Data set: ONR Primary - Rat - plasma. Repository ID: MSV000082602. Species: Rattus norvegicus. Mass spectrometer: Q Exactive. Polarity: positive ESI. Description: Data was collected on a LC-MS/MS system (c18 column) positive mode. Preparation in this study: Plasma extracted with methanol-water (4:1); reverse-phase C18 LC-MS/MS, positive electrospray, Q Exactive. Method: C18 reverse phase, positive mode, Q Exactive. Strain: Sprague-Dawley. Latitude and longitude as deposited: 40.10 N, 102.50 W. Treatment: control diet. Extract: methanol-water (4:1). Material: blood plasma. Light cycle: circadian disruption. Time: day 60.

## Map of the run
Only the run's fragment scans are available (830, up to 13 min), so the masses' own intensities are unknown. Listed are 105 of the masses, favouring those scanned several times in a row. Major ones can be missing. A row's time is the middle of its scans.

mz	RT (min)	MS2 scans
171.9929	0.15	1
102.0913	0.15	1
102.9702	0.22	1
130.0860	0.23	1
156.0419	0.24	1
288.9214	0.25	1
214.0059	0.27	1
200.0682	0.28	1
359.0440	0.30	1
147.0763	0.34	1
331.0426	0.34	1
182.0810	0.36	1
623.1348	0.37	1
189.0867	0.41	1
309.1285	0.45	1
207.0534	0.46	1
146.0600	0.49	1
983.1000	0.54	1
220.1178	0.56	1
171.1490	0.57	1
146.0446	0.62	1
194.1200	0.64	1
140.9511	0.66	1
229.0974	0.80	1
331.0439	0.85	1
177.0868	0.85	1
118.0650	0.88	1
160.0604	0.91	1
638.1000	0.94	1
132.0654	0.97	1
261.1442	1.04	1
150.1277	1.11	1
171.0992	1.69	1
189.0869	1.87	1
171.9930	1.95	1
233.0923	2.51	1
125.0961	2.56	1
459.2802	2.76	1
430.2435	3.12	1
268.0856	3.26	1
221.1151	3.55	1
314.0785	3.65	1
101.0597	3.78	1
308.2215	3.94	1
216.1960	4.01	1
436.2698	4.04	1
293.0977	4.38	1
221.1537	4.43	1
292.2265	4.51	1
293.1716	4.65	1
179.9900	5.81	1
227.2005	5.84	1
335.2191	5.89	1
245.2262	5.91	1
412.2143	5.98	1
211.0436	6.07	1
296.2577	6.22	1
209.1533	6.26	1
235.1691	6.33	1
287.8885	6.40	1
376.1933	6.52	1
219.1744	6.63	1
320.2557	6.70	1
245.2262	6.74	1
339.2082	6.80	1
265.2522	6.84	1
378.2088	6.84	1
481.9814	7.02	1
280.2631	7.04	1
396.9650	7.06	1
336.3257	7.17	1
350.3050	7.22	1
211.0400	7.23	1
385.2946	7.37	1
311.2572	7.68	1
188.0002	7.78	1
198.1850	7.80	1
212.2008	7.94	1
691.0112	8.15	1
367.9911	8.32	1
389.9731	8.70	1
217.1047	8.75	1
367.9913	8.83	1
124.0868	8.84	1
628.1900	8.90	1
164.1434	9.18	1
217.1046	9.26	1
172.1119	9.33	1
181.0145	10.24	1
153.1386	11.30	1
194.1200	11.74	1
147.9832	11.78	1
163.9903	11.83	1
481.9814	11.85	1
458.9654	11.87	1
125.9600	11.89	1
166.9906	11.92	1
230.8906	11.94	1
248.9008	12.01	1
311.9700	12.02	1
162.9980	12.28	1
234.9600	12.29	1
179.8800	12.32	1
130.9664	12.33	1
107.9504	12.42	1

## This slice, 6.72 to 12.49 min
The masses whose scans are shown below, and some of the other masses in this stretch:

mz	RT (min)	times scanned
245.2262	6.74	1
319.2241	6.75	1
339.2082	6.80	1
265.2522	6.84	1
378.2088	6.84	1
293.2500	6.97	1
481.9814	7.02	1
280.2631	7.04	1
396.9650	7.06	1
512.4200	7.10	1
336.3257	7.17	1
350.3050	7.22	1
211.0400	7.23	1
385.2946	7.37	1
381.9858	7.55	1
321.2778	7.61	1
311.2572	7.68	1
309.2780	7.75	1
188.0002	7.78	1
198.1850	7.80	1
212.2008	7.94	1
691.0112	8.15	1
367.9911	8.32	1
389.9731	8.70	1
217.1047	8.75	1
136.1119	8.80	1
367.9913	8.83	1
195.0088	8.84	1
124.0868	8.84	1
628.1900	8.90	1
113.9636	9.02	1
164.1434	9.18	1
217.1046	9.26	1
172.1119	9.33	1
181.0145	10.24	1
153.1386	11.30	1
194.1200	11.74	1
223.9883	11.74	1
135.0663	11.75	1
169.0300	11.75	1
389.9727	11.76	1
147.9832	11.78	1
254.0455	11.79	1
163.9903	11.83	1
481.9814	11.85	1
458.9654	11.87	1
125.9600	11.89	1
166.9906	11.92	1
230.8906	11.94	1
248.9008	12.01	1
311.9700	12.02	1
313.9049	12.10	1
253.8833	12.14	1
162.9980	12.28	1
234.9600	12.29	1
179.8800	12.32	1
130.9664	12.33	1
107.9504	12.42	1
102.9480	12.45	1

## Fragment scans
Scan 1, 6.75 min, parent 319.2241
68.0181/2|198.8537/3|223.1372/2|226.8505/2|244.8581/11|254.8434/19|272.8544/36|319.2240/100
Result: The ion is C18H32NaO3+. This ion alone may not settle the call.

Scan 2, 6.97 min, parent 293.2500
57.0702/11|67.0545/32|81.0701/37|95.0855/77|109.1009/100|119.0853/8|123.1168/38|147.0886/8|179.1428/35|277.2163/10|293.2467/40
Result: Ion formula probably C19H33O2+.
Fragment ions: 57.0702 C4H9+ | 67.0545 C5H7+ | 81.0701 C6H9+ | 95.0855 C7H11+ | 109.1009 C8H13+ | 119.0853 C9H11+ | 123.1168 C9H15+ | 179.1428 C12H19O+ | 277.2163 C18H29O2+ (loss of CH4) | 293.2467 C19H33O2+ precursor

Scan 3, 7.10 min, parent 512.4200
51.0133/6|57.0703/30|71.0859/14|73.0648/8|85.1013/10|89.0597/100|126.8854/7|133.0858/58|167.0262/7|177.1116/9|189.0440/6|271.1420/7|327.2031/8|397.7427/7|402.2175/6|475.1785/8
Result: Small ions: 133.0858 C6H13O3+, 89.0597 C4H9O2+, 85.1013 C6H13+, 73.0648 C4H9O+, 71.0859 C5H11+, 57.0703 C4H9+. Often a marker: 133.0858 (polyethylene glycol unit), 89.0597 (polyethylene glycol unit); isomers are possible.

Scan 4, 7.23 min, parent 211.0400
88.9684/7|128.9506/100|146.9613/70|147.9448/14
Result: Likely inorganic or metal-containing ion.

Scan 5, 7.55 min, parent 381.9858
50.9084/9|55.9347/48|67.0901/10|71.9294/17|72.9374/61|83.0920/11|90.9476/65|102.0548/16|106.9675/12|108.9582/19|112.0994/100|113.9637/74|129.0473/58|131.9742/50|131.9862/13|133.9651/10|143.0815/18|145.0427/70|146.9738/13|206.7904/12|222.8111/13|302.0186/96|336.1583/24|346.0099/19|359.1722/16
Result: Neutral losses: HCl to 346.0099, HPO3 to 302.0186. Small ions: 143.0815 C6H11N2O2+, 102.0548 C4H8NO2+.

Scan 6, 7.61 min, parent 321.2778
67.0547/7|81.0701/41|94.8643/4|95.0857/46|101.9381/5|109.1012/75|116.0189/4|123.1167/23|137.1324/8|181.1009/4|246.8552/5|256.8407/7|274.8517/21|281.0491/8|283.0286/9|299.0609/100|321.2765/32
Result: C21H37O2+; most likely C21H36O2 as [M+H]+. No structure assigned.
Fragment ions: 67.0547 C5H7+ | 81.0701 C6H9+ | 95.0857 C7H11+ | 109.1012 C8H13+ | 123.1167 C9H15+ | 137.1324 C10H17+ | 321.2765 C21H37O2+ precursor

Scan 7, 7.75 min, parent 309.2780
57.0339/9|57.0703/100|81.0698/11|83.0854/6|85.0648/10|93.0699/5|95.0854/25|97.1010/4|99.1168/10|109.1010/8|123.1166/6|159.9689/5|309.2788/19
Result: Ion formula probably C20H37O2+.
Fragment ions: 57.0339 C3H5O+ | 57.0703 C4H9+ | 81.0698 C6H9+ | 83.0854 C6H11+ | 85.0648 C5H9O+ | 93.0699 C7H9+ | 95.0854 C7H11+ | 97.1010 C7H13+ | 99.1168 C7H15+ | 109.1010 C8H13+ | 123.1166 C9H15+ | 309.2788 C20H37O2+ precursor

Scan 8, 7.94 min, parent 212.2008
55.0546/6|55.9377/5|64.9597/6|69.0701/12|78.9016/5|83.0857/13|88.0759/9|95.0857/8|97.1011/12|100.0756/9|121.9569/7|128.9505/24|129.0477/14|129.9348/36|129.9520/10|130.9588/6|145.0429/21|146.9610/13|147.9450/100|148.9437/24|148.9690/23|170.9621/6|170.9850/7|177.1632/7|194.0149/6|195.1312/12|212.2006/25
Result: Ion formula probably C13H26NO+. Much of the strong signal is not assigned to this ion.

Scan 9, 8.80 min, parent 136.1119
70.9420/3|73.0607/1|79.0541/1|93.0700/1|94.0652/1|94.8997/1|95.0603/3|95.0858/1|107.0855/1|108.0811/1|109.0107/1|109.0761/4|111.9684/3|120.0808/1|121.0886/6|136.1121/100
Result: The ion is C9H14N+.

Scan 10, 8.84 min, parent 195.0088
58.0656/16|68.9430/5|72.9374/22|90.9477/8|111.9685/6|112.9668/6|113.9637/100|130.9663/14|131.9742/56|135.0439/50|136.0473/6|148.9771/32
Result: Likely inorganic or metal-containing ion.

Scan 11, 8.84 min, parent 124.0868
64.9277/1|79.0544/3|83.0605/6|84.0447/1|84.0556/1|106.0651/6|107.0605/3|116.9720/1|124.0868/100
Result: The ion is C6H10N3+. This scan alone may not settle the call.

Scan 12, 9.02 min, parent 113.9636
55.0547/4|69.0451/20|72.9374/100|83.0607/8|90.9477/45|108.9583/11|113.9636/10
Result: Likely iron adduct ion: FeC2H4NO+.

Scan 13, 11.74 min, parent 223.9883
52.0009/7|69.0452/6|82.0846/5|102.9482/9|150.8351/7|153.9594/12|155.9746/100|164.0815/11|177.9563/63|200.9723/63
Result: Likely inorganic or metal-containing ion.

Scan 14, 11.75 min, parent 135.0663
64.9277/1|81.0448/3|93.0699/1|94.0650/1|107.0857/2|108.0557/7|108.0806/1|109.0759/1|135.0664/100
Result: C6H7N4+; most likely C6H6N4 as [M+H]+. No structure assigned.
Ranked candidates for C6H6N4 [M+H]+: 17% 2-(1H-imidazol-2-yl)-1H-imidazole, c1c[nH]c(-c2ncc[nH]2)n1 | 83% other
Fragment ions: 81.0448 C4H5N2+ (loss of C2H2N2) | 108.0557 C5H6N3+ (loss of HCN) | 135.0664 C6H7N4+ precursor

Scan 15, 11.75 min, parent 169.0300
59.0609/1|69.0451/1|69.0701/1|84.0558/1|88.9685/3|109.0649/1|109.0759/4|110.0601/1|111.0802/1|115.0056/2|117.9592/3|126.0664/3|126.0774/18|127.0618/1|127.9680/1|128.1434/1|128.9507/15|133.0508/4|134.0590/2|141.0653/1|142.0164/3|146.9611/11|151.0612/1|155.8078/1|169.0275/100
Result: Small ions: 59.0609 C2H7N2+.

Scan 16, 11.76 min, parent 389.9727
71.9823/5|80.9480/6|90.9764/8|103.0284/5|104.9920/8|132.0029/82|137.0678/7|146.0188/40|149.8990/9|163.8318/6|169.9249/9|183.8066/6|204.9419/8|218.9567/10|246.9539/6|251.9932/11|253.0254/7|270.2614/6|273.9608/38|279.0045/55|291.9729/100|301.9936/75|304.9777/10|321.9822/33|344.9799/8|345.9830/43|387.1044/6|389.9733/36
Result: Neutral losses: CO2 to 345.9830.

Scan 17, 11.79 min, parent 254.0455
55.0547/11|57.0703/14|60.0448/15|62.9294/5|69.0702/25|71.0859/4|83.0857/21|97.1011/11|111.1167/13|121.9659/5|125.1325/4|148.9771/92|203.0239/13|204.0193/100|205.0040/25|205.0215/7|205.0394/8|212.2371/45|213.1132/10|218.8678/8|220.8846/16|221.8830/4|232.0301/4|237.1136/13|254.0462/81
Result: Small ions: 60.0448 C2H6NO+.

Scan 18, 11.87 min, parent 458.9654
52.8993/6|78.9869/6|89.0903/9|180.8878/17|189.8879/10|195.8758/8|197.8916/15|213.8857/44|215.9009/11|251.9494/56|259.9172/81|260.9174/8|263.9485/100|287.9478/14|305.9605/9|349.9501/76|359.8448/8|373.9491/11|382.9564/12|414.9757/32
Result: Likely inorganic or metal-containing ion.

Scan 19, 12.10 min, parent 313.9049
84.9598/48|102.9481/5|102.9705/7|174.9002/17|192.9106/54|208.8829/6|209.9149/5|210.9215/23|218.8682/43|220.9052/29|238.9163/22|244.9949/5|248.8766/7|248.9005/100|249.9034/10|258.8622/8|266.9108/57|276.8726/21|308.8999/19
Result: Likely inorganic or metal-containing ion.

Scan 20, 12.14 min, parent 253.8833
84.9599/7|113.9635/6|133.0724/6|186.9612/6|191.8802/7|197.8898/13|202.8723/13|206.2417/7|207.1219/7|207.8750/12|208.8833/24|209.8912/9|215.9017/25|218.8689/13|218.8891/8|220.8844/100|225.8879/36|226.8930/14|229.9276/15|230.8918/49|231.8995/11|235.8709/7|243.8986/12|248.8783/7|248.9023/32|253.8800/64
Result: Likely inorganic or metal-containing ion.

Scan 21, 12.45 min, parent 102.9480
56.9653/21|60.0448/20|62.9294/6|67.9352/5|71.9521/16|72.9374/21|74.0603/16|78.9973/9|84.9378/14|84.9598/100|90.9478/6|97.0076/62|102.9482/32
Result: Likely inorganic or metal-containing ion.

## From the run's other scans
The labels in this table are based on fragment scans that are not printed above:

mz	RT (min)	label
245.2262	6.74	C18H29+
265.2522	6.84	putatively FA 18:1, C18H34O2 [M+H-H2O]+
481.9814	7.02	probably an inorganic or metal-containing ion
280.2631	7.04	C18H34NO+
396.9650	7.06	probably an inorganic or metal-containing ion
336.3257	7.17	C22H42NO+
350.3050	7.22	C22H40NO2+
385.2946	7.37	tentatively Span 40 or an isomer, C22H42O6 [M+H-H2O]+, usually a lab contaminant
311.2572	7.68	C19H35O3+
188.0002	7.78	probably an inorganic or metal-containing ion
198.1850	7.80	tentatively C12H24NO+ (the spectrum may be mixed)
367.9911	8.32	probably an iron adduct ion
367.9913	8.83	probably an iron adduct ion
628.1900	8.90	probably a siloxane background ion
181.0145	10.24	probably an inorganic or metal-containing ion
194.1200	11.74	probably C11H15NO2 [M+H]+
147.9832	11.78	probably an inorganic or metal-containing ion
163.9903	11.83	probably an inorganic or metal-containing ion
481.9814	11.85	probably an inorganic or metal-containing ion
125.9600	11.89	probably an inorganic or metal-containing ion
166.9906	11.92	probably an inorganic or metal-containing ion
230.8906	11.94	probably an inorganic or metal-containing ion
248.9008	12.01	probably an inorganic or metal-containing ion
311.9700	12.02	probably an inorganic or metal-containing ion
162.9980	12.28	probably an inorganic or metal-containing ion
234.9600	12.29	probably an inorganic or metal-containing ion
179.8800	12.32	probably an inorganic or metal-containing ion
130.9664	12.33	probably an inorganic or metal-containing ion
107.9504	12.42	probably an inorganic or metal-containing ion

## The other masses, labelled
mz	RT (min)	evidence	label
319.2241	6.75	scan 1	probably C18H32NaO3+
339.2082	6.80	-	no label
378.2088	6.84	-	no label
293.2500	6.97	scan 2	tentatively C19H33O2+
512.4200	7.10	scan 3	no label
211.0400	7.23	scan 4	probably an inorganic or metal-containing ion
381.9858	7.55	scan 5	no label
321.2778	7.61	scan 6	probably C21H36O2 [M+H]+
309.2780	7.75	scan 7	tentatively C20H37O2+
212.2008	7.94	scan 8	tentatively C13H26NO+ (the spectrum may be mixed)
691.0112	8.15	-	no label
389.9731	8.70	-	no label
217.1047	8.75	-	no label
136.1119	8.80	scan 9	probably C9H14N+
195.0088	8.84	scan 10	probably an inorganic or metal-containing ion
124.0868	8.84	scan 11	probably C6H10N3+
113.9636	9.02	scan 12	probably an iron adduct ion
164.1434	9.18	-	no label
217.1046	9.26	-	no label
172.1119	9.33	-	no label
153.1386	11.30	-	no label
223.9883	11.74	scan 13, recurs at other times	probably an inorganic or metal-containing ion (perhaps background, or a peak's tail)
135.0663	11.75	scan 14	probably C6H6N4 [M+H]+
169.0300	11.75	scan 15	no label
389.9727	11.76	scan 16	no label
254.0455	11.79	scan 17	no label
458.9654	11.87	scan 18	probably an inorganic or metal-containing ion
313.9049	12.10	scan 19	probably an inorganic or metal-containing ion
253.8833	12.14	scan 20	probably an inorganic or metal-containing ion
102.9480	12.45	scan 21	probably an inorganic or metal-containing ion